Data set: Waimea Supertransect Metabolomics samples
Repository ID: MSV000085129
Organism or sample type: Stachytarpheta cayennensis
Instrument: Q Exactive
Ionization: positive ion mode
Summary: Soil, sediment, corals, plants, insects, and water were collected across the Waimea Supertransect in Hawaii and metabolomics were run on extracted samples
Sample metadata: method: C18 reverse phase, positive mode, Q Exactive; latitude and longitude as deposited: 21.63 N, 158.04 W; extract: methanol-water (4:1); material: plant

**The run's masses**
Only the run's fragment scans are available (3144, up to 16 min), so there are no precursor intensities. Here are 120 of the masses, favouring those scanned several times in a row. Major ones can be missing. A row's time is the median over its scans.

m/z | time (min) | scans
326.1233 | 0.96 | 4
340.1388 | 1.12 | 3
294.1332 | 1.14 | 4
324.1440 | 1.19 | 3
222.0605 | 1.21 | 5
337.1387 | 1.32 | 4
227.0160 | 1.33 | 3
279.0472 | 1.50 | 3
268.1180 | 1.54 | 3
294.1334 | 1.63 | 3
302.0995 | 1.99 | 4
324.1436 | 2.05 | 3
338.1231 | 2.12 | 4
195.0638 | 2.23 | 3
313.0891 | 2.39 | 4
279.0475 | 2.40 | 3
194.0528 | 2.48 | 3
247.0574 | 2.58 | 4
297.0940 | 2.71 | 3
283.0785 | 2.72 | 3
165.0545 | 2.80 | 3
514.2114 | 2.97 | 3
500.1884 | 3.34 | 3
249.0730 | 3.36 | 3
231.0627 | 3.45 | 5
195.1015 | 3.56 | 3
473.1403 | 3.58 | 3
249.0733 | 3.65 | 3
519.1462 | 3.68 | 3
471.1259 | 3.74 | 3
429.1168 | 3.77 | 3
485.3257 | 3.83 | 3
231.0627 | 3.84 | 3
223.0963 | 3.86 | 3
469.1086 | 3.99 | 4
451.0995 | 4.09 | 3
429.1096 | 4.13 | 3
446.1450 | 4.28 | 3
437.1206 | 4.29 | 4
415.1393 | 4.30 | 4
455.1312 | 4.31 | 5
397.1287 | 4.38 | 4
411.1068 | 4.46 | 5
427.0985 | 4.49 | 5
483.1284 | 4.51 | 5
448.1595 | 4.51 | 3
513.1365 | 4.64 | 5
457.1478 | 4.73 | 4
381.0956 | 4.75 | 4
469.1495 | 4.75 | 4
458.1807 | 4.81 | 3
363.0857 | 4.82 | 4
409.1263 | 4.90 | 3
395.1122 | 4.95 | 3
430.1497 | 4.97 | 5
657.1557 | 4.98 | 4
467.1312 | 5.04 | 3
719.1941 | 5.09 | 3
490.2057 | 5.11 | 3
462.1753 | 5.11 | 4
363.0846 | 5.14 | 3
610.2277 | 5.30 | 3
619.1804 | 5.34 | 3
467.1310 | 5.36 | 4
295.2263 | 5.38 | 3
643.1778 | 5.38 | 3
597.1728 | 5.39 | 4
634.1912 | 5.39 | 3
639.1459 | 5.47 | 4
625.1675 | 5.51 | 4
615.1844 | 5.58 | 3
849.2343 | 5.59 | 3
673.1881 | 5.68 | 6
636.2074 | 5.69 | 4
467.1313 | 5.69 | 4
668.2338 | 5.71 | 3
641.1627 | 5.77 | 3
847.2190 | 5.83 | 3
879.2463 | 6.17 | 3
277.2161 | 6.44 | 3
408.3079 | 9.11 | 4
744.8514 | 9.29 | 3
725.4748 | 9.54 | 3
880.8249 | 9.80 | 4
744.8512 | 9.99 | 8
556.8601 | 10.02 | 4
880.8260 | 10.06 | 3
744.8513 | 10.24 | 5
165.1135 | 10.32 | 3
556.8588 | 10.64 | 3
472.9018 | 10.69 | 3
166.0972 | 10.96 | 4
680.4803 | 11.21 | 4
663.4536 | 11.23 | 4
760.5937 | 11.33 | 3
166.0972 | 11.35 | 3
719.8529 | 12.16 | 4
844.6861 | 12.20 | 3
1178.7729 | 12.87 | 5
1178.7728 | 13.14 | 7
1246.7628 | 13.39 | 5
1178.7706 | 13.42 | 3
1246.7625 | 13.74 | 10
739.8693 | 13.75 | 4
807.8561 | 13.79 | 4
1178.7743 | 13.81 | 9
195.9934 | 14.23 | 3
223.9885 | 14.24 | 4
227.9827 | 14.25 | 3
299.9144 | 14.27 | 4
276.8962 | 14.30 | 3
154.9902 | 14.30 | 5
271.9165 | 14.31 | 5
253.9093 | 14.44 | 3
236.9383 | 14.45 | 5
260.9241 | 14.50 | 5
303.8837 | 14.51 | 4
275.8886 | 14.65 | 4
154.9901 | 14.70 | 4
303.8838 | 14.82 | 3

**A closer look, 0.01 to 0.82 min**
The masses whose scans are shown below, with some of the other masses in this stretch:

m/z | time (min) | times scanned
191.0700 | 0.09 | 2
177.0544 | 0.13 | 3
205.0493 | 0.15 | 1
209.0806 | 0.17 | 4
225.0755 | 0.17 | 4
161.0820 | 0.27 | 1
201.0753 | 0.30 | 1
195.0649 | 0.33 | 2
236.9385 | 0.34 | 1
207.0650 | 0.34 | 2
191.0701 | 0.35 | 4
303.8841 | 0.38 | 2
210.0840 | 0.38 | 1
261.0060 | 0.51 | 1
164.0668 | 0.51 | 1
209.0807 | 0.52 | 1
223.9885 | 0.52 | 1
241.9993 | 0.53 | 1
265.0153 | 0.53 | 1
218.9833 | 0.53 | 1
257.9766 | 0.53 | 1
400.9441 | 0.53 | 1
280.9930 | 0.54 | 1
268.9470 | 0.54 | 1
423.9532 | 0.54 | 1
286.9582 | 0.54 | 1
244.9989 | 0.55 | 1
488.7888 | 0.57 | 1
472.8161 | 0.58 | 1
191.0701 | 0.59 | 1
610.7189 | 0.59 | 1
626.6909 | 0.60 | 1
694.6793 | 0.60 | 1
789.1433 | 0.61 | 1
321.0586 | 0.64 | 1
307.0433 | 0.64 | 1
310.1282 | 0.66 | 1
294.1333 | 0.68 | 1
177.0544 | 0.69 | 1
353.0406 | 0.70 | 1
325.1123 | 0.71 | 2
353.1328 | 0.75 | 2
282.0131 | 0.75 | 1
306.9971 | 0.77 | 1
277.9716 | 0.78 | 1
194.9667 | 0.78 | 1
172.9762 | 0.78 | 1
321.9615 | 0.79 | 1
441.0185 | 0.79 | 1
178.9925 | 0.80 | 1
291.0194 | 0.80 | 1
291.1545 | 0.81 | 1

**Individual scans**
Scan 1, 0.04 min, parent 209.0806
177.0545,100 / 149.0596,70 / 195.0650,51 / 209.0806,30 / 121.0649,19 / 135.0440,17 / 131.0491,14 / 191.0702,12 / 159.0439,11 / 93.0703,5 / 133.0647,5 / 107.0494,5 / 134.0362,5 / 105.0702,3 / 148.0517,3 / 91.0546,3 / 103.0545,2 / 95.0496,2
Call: Composition C11H13O4+; not identified further.
Peaks: 209.0806 precursor; 195.0650 C10H11O4+ (CH2 lost); 191.0702 C11H11O3+ (H2O lost); 177.0545 C10H9O3+ (CH4O lost); 159.0439 C10H7O2+; 149.0596 C9H9O2+ (C2H4O2 lost); 135.0440 C8H7O2+ (C3H6O2 lost); 133.0647 C9H9O+ (C2H4O3 lost); 131.0491 C9H7O+ (C2H6O3 lost); 121.0649 C8H9O+ (C3H4O3 lost); 107.0494 C7H7O+; 93.0703 C7H9+

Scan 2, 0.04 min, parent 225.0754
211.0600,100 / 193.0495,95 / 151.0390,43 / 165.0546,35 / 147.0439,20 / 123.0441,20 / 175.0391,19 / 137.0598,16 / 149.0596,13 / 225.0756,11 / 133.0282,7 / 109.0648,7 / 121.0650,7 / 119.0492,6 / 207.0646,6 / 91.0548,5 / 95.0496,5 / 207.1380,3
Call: Composition C11H13O5+; not identified further.
Peaks: 225.0756 precursor; 211.0600 C10H11O5+ (CH2 lost); 193.0495 C10H9O4+ (CH4O lost); 175.0391 C10H7O3+; 165.0546 C9H9O3+ (C2H4O2 lost); 151.0390 C8H7O3+ (C3H6O2 lost); 149.0596 C9H9O2+ (C2H4O3 lost); 147.0439 C9H7O2+ (C2H6O3 lost); 137.0598 C8H9O2+ (C3H4O3 lost); 133.0282 C8H5O2+ (C3H8O3 lost); 123.0441 C7H7O2+; 121.0650 C8H9O+; 119.0492 C8H7O+; 109.0648 C7H9O+; 95.0496 C6H7O+; 91.0548 C7H7+

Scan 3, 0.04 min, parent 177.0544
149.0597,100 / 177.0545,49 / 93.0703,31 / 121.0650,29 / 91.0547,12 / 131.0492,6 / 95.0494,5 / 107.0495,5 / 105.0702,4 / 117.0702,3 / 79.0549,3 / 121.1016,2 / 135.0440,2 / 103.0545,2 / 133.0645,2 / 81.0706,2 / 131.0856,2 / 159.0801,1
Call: Composition C10H9O3+; not identified further. Likely class: Benzofurans.
Peaks: 177.0545 precursor; 149.0597 C9H9O2+ (CO lost); 131.0492 C9H7O+ (CH2O2 lost); 121.0650 C8H9O+ (C2O2 lost); 107.0495 C7H7O+ (C3H2O2 lost); 95.0494 C6H7O+ (C4H2O2 lost); 93.0703 C7H9+ (C3O3 lost); 91.0547 C7H7+ (C3H2O3 lost)

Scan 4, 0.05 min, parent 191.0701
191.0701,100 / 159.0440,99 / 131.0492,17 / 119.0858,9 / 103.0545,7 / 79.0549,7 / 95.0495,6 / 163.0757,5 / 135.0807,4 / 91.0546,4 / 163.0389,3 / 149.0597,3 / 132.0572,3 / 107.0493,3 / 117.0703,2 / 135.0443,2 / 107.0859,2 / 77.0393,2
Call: Composition C11H11O3+; not identified further.
Peaks: 191.0701 precursor; 163.0757 C10H11O2+ (CO lost); 159.0440 C10H7O2+ (CH4O lost); 135.0807 C9H11O+ (C2O2 lost); 131.0492 C9H7O+ (C2H4O2 lost); 119.0858 C9H11+ (C2O3 lost); 103.0545 C8H7+ (C3H4O3 lost); 95.0495 C6H7O+ (C5H4O2 lost); 79.0549 C6H7+

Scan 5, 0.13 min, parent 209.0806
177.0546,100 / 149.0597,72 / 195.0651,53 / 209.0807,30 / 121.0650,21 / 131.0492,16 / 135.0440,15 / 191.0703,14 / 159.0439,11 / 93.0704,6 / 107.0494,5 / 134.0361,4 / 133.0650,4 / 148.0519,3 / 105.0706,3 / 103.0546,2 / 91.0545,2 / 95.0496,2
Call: Composition C11H13O4+; not identified further.
Peaks: 209.0807 precursor; 195.0651 C10H11O4+ (CH2 lost); 191.0703 C11H11O3+ (H2O lost); 177.0546 C10H9O3+ (CH4O lost); 159.0439 C10H7O2+; 149.0597 C9H9O2+ (C2H4O2 lost); 135.0440 C8H7O2+ (C3H6O2 lost); 133.0650 C9H9O+ (C2H4O3 lost); 131.0492 C9H7O+ (C2H6O3 lost); 121.0650 C8H9O+ (C3H4O3 lost); 107.0494 C7H7O+; 93.0704 C7H9+

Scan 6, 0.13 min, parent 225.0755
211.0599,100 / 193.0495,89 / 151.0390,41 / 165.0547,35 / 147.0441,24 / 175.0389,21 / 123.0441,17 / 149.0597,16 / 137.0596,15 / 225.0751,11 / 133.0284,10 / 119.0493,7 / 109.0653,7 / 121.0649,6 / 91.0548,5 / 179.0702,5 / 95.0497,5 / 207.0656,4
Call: Composition C11H13O5+; not identified further.
Peaks: 225.0751 precursor; 211.0599 C10H11O5+ (CH2 lost); 193.0495 C10H9O4+ (CH4O lost); 179.0702 C10H11O3+ (CH2O2 lost); 175.0389 C10H7O3+; 165.0547 C9H9O3+ (C2H4O2 lost); 151.0390 C8H7O3+ (C3H6O2 lost); 149.0597 C9H9O2+ (C2H4O3 lost); 147.0441 C9H7O2+ (C2H6O3 lost); 137.0596 C8H9O2+ (C3H4O3 lost); 133.0284 C8H5O2+ (C3H8O3 lost); 123.0441 C7H7O2+; 121.0649 C8H9O+; 119.0493 C8H7O+; 109.0653 C7H9O+; 95.0497 C6H7O+; 91.0548 C7H7+

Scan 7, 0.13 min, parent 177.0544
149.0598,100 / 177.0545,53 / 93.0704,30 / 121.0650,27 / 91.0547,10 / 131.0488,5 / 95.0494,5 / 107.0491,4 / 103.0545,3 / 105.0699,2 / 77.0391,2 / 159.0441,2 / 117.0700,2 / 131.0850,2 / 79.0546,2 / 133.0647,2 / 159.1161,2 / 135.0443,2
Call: Composition C10H9O3+; not identified further. Likely class: Benzofurans.
Peaks: 177.0545 precursor; 149.0598 C9H9O2+ (CO lost); 131.0488 C9H7O+ (CH2O2 lost); 121.0650 C8H9O+ (C2O2 lost); 95.0494 C6H7O+ (C4H2O2 lost); 93.0704 C7H9+ (C3O3 lost); 91.0547 C7H7+ (C3H2O3 lost)

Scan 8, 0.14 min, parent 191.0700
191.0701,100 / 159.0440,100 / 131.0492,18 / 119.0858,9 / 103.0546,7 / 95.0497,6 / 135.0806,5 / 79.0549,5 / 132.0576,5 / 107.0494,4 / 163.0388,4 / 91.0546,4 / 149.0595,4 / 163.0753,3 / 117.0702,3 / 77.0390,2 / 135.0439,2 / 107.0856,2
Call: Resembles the [M+H-H2O]+ spectrum of IsoFerulic acid (COc1ccc(C=CC(=O)O)cc1O, m/z 177.0546); the precursor differs by +CH2. 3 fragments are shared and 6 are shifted. Ion formula C11H11O3+. The formula is firmer than the structure.
Peaks: 191.0701 precursor; 163.0753 C10H11O2+ (CO lost); 163.0388 C9H7O3+ (C2H4 lost); 159.0440 C10H7O2+ (CH4O lost); 149.0595 C9H9O2+ (C2H2O lost); 135.0806 C9H11O+ (C2O2 lost); 135.0439 C8H7O2+ (C3H4O lost); 131.0492 C9H7O+ (C2H4O2 lost); 119.0858 C9H11+ (C2O3 lost); 117.0702 C9H9+ (C2H2O3 lost); 103.0546 C8H7+ (C3H4O3 lost)

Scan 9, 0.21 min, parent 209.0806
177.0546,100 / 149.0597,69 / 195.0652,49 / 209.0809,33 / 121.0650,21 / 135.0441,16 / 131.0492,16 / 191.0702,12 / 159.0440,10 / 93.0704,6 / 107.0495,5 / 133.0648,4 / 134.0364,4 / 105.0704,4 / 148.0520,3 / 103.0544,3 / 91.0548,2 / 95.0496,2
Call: Composition C11H13O4+; not identified further.
Peaks: 209.0809 precursor; 195.0652 C10H11O4+ (CH2 lost); 191.0702 C11H11O3+ (H2O lost); 177.0546 C10H9O3+ (CH4O lost); 159.0440 C10H7O2+; 149.0597 C9H9O2+ (C2H4O2 lost); 135.0441 C8H7O2+ (C3H6O2 lost); 133.0648 C9H9O+ (C2H4O3 lost); 131.0492 C9H7O+ (C2H6O3 lost); 121.0650 C8H9O+ (C3H4O3 lost); 107.0495 C7H7O+; 93.0704 C7H9+

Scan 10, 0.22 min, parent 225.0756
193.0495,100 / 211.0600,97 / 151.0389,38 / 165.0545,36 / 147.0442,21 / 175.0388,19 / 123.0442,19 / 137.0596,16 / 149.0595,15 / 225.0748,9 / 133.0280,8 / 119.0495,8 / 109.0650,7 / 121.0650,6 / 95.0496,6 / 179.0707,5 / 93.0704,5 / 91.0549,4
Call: Composition C11H13O5+; not identified further.
Peaks: 225.0748 precursor; 211.0600 C10H11O5+ (CH2 lost); 193.0495 C10H9O4+ (CH4O lost); 179.0707 C10H11O3+ (CH2O2 lost); 175.0388 C10H7O3+; 165.0545 C9H9O3+ (C2H4O2 lost); 151.0389 C8H7O3+ (C3H6O2 lost); 149.0595 C9H9O2+ (C2H4O3 lost); 147.0442 C9H7O2+ (C2H6O3 lost); 137.0596 C8H9O2+ (C3H4O3 lost); 133.0280 C8H5O2+ (C3H8O3 lost); 123.0442 C7H7O2+; 121.0650 C8H9O+; 119.0495 C8H7O+; 109.0650 C7H9O+; 95.0496 C6H7O+; 93.0704 C7H9+

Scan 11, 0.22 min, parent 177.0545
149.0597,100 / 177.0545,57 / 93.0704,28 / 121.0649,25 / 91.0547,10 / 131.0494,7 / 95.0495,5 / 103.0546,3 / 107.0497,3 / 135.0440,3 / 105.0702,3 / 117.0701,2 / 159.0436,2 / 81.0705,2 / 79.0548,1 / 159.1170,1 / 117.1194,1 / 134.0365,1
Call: Composition C10H9O3+; not identified further. Likely class: Benzofurans.
Peaks: 177.0545 precursor; 149.0597 C9H9O2+ (CO lost); 131.0494 C9H7O+ (CH2O2 lost); 121.0649 C8H9O+ (C2O2 lost); 95.0495 C6H7O+ (C4H2O2 lost); 93.0704 C7H9+ (C3O3 lost); 91.0547 C7H7+ (C3H2O3 lost)

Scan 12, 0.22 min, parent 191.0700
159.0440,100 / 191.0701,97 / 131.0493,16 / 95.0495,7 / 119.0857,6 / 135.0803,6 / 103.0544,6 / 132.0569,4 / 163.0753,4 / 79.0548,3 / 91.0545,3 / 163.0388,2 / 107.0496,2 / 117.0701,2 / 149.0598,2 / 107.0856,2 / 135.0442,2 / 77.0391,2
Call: Composition C11H11O3+; not identified further.
Peaks: 191.0701 precursor; 159.0440 C10H7O2+ (CH4O lost); 135.0803 C9H11O+ (C2O2 lost); 131.0493 C9H7O+ (C2H4O2 lost); 119.0857 C9H11+ (C2O3 lost); 103.0544 C8H7+ (C3H4O3 lost); 95.0495 C6H7O+ (C5H4O2 lost)

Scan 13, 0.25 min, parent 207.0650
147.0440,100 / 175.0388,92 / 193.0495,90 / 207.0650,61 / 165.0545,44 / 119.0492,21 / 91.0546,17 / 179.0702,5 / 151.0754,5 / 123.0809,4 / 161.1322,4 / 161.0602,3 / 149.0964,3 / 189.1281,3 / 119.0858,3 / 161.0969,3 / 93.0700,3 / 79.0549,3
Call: Composition C11H11O4+; not identified further.
Peaks: 207.0650 precursor; 193.0495 C10H9O4+ (CH2 lost); 179.0702 C10H11O3+ (CO lost); 175.0388 C10H7O3+ (CH4O lost); 165.0545 C9H9O3+ (C2H2O lost); 151.0754 C9H11O2+ (C2O2 lost); 147.0440 C9H7O2+ (C2H4O2 lost); 123.0809 C8H11O+ (C3O3 lost); 119.0492 C8H7O+ (C3H4O3 lost); 91.0546 C7H7+

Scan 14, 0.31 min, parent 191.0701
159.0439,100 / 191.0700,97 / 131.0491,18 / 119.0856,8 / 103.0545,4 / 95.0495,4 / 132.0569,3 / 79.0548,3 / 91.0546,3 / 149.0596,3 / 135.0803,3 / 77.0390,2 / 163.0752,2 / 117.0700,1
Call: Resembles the [M+H-H2O]+ spectrum of Sinapyl alcohol (COc1cc(C=CCO)cc(OC)c1O, m/z 193.0859); the precursor differs by -H2. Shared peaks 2, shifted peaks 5. That gives C11H11O3+. The link is tentative.
Peaks: 191.0700 precursor; 163.0752 C10H11O2+ (CO lost); 159.0439 C10H7O2+ (CH4O lost); 149.0596 C9H9O2+ (C2H2O lost); 135.0803 C9H11O+ (C2O2 lost); 131.0491 C9H7O+ (C2H4O2 lost); 119.0856 C9H11+ (C2O3 lost); 117.0700 C9H9+ (C2H2O3 lost); 103.0545 C8H7+ (C3H4O3 lost); 95.0495 C6H7O+ (C5H4O2 lost); 91.0546 C7H7+; 79.0548 C6H7+; 77.0390 C6H5+

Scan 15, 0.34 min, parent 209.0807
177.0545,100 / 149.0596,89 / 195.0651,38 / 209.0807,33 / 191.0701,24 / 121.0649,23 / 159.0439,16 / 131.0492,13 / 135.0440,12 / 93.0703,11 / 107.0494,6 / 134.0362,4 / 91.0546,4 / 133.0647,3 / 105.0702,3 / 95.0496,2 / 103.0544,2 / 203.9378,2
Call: Composition C11H13O4+; not identified further.
Peaks: 209.0807 precursor; 195.0651 C10H11O4+ (CH2 lost); 191.0701 C11H11O3+ (H2O lost); 177.0545 C10H9O3+ (CH4O lost); 159.0439 C10H7O2+; 149.0596 C9H9O2+ (C2H4O2 lost); 135.0440 C8H7O2+ (C3H6O2 lost); 131.0492 C9H7O+ (C2H6O3 lost); 121.0649 C8H9O+ (C3H4O3 lost); 107.0494 C7H7O+; 93.0703 C7H9+

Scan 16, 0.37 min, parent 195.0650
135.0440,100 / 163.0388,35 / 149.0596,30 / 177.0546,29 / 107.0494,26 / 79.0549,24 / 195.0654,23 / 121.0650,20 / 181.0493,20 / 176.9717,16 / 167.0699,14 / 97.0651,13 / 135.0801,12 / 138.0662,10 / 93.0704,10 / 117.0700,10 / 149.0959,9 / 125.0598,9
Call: Composition C10H11O4+; not identified further.
Peaks: 195.0654 precursor; 181.0493 C9H9O4+ (CH2 lost); 177.0546 C10H9O3+ (H2O lost); 167.0699 C9H11O3+ (CO lost); 163.0388 C9H7O3+ (CH4O lost); 149.0596 C9H9O2+ (CH2O2 lost); 135.0440 C8H7O2+ (C2H4O2 lost); 125.0598 C7H9O2+ (C3H2O2 lost); 121.0650 C8H9O+ (C2H2O3 lost); 117.0700 C9H9+ (CH2O4 lost); 107.0494 C7H7O+ (C3H4O3 lost); 97.0651 C6H9O+ (C4H2O3 lost); 93.0704 C7H9+; 79.0549 C6H7+

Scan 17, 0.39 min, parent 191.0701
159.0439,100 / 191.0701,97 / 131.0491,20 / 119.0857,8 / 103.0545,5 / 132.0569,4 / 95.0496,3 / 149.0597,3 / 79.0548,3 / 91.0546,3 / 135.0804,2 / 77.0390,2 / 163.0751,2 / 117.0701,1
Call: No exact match. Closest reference: Sinapyl alcohol, COc1cc(C=CCO)cc(OC)c1O ([M+H-H2O]+ 193.0859), shifted by -2.0157 (-H2). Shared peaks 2, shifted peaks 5. Ion formula C11H11O3+. Treat the relationship as a lead only.
Peaks: 191.0701 precursor; 163.0751 C10H11O2+ (CO lost); 159.0439 C10H7O2+ (CH4O lost); 149.0597 C9H9O2+ (C2H2O lost); 135.0804 C9H11O+ (C2O2 lost); 131.0491 C9H7O+ (C2H4O2 lost); 119.0857 C9H11+ (C2O3 lost); 117.0701 C9H9+ (C2H2O3 lost); 103.0545 C8H7+ (C3H4O3 lost); 95.0496 C6H7O+ (C5H4O2 lost); 91.0546 C7H7+; 79.0548 C6H7+; 77.0390 C6H5+

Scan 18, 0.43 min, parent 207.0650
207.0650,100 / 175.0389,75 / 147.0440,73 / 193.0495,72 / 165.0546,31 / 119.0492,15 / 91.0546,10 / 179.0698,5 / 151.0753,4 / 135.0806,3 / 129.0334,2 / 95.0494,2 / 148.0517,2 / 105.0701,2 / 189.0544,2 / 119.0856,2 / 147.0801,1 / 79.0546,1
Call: Composition C11H11O4+; not identified further.
Peaks: 207.0650 precursor; 193.0495 C10H9O4+ (CH2 lost); 179.0698 C10H11O3+ (CO lost); 175.0389 C10H7O3+ (CH4O lost); 165.0546 C9H9O3+ (C2H2O lost); 151.0753 C9H11O2+ (C2O2 lost); 147.0440 C9H7O2+ (C2H4O2 lost); 135.0806 C9H11O+ (C2O3 lost); 119.0492 C8H7O+ (C3H4O3 lost); 91.0546 C7H7+

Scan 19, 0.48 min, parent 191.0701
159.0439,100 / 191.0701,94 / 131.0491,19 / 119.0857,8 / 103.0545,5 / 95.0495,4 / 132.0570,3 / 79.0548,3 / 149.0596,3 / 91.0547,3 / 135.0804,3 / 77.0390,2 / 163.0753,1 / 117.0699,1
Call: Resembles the [M+H-H2O]+ spectrum of Sinapyl alcohol (COc1cc(C=CCO)cc(OC)c1O, m/z 193.0859); the precursor differs by -H2. (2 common, 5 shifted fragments) That gives C11H11O3+. The scaffold is a hypothesis.
Peaks: 191.0701 precursor; 163.0753 C10H11O2+ (CO lost); 159.0439 C10H7O2+ (CH4O lost); 149.0596 C9H9O2+ (C2H2O lost); 135.0804 C9H11O+ (C2O2 lost); 131.0491 C9H7O+ (C2H4O2 lost); 119.0857 C9H11+ (C2O3 lost); 117.0699 C9H9+ (C2H2O3 lost); 103.0545 C8H7+ (C3H4O3 lost); 95.0495 C6H7O+ (C5H4O2 lost); 91.0547 C7H7+; 79.0548 C6H7+; 77.0390 C6H5+

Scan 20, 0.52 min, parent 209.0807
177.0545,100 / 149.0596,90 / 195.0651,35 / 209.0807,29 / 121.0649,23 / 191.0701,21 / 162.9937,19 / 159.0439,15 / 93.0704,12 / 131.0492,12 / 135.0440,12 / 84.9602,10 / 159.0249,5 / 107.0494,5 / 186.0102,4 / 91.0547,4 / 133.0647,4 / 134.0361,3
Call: Composition C11H13O4+; not identified further.
Peaks: 209.0807 precursor; 195.0651 C10H11O4+ (CH2 lost); 191.0701 C11H11O3+ (H2O lost); 177.0545 C10H9O3+ (CH4O lost); 159.0439 C10H7O2+; 149.0596 C9H9O2+ (C2H4O2 lost); 135.0440 C8H7O2+ (C3H6O2 lost); 131.0492 C9H7O+ (C2H6O3 lost); 121.0649 C8H9O+ (C3H4O3 lost); 107.0494 C7H7O+; 93.0704 C7H9+; 91.0547 C7H7+

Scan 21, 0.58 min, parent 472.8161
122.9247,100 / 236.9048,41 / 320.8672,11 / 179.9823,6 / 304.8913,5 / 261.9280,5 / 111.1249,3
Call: Likely inorganic or metal-containing ion.

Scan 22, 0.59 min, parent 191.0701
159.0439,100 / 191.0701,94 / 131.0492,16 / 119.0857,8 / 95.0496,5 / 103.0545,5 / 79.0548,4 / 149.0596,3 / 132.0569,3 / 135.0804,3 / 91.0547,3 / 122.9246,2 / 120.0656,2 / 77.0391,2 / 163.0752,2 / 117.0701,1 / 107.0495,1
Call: Composition C11H11O3+; not identified further.
Peaks: 191.0701 precursor; 159.0439 C10H7O2+ (CH4O lost); 131.0492 C9H7O+ (C2H4O2 lost); 119.0857 C9H11+ (C2O3 lost); 103.0545 C8H7+ (C3H4O3 lost); 95.0496 C6H7O+ (C5H4O2 lost)

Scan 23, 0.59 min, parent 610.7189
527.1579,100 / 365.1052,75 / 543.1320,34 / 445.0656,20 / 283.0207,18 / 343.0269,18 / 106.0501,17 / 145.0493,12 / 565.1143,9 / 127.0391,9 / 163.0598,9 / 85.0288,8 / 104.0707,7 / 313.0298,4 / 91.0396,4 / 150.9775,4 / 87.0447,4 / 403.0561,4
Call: By mass alone: 127.0391 C6H7O3+, 106.0501 C3H8NO3+, 104.0707 C4H10NO2+, 85.0288 C4H5O2+. Formula: undetermined. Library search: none.

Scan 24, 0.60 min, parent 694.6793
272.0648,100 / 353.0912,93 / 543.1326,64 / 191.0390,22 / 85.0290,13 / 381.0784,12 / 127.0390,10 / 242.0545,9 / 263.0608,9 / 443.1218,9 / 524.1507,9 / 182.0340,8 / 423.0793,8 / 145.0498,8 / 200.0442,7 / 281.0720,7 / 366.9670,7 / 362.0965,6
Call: By mass alone: 145.0498 C6H9O4+, 127.0390 C6H7O3+, 85.0290 C4H5O2+. Formula: undetermined. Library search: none.

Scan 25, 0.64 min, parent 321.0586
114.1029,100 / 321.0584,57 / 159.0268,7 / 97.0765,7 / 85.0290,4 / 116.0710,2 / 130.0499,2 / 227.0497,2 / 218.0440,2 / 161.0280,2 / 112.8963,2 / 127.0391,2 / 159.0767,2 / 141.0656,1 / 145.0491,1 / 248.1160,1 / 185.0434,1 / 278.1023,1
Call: By mass alone: 114.1029 C5H12N3+, 97.0765 C5H9N2+. Formula: undetermined. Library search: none.

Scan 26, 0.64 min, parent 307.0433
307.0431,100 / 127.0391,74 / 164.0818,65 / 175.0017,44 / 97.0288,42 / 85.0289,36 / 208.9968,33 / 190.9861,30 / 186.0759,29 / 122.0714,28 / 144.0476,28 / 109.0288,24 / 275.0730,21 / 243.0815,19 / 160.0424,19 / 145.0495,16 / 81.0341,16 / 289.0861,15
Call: Mass differences fit C5H8O4 to 175.0017. By mass alone: 127.0391 C6H7O3+, 122.0714 C6H8N3+, 109.0288 C6H5O2+, 97.0288 C5H5O2+, 85.0289 C4H5O2+, 81.0341 C5H5O+. Formula candidates: C8H12N4O7P+, score 0.23. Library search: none.

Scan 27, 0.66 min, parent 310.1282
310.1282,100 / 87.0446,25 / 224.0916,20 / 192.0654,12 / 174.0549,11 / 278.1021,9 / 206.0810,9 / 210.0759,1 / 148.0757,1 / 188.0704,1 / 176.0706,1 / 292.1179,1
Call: C15H20NO6+; most likely C15H19NO6 as [M+H]+. No structure assigned.
Peaks: 310.1282 precursor; 278.1021 C14H16NO5+ (CH4O lost); 224.0916 C11H14NO4+ (C4H6O2 lost); 210.0759 C10H12NO4+; 206.0810 C11H12NO3+; 192.0654 C10H10NO3+; 174.0549 C10H8NO2+; 87.0446 C4H7O2+

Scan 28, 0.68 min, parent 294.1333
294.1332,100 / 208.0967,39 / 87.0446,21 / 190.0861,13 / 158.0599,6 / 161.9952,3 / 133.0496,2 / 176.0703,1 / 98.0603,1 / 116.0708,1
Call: Composition C15H20NO5+; not identified further.
Peaks: 294.1332 precursor; 208.0967 C11H14NO3+ (C4H6O2 lost); 190.0861 C11H12NO2+; 158.0599 C10H8NO+; 133.0496 C5H9O4+; 87.0446 C4H7O2+

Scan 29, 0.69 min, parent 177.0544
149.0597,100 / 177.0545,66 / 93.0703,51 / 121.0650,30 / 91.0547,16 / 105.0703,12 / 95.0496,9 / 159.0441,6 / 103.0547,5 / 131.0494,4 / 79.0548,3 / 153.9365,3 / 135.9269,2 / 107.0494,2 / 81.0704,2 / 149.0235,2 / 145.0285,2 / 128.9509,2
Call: Composition C10H9O3+; not identified further. Likely class: Benzofurans.
Peaks: 177.0545 precursor; 159.0441 C10H7O2+ (H2O lost); 149.0597 C9H9O2+ (CO lost); 121.0650 C8H9O+ (C2O2 lost); 105.0703 C8H9+ (C2O3 lost); 103.0547 C8H7+ (C2H2O3 lost); 95.0496 C6H7O+ (C4H2O2 lost); 93.0703 C7H9+ (C3O3 lost); 91.0547 C7H7+ (C3H2O3 lost)

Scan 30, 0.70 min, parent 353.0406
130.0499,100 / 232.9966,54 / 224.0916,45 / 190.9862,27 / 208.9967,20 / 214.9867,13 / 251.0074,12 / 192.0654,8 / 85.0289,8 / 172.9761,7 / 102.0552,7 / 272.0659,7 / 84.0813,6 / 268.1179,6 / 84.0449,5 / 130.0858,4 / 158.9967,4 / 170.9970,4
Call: Likely metal adduct ion. This scan alone may not settle the call.

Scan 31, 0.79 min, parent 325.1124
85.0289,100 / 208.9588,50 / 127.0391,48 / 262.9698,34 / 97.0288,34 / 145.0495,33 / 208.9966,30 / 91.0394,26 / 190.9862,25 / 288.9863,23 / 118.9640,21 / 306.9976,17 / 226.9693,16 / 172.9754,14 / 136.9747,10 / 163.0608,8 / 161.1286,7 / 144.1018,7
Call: Composition C12H21O10+; not identified further.
Peaks: 163.0608 C6H11O5+; 145.0495 C6H9O4+; 127.0391 C6H7O3+; 97.0288 C5H5O2+; 91.0394 C3H7O3+; 85.0289 C4H5O2+

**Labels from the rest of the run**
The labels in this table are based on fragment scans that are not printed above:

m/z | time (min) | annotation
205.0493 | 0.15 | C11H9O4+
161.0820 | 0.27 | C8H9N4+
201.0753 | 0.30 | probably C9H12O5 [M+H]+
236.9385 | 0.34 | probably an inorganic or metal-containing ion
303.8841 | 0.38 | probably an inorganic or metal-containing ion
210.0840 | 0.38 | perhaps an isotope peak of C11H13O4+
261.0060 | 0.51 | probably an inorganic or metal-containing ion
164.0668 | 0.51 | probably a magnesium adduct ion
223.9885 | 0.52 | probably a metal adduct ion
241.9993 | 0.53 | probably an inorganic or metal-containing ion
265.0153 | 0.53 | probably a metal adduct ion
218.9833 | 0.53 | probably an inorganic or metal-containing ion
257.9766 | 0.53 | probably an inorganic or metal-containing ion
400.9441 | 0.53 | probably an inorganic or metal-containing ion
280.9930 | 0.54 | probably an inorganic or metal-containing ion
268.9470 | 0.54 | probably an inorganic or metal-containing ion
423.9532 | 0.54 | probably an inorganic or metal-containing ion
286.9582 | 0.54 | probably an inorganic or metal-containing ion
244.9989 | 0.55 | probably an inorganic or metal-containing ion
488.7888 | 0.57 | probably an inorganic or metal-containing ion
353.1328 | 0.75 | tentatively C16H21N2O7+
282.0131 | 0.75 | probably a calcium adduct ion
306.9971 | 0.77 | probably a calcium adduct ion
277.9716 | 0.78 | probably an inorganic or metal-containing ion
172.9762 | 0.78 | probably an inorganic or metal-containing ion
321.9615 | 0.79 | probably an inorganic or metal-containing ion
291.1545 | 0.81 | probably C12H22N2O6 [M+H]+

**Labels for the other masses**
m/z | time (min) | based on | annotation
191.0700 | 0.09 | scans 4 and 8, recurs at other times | C11H11O3+ (perhaps background, or a peak's tail)
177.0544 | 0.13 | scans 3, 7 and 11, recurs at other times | C10H9O3+ (perhaps background, or a peak's tail)
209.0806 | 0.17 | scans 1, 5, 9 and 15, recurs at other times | C11H13O4+ (perhaps background, or a peak's tail)
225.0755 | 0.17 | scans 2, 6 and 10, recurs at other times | C11H13O5+ (perhaps background, or a peak's tail)
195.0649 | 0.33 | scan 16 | C10H11O4+
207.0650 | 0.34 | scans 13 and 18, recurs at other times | C11H11O4+ (perhaps background, or a peak's tail)
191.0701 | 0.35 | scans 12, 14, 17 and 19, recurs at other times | C11H11O3+ (perhaps background, or a peak's tail)
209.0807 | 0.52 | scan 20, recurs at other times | C11H13O4+ (perhaps background, or a peak's tail)
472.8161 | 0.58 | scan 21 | probably an inorganic or metal-containing ion
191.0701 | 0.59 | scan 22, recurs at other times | C11H11O3+ (perhaps background, or a peak's tail)
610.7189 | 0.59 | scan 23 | unknown
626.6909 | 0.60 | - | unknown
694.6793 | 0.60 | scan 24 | unknown
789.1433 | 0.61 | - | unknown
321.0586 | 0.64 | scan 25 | unknown
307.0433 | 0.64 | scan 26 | unknown
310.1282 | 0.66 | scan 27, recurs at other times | probably C15H19NO6 [M+H]+ (perhaps background, or a peak's tail)
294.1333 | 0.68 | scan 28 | C15H20NO5+
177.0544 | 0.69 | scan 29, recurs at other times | C10H9O3+ (perhaps background, or a peak's tail)
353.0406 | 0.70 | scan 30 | probably a metal adduct ion
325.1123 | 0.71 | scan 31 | C12H21O10+
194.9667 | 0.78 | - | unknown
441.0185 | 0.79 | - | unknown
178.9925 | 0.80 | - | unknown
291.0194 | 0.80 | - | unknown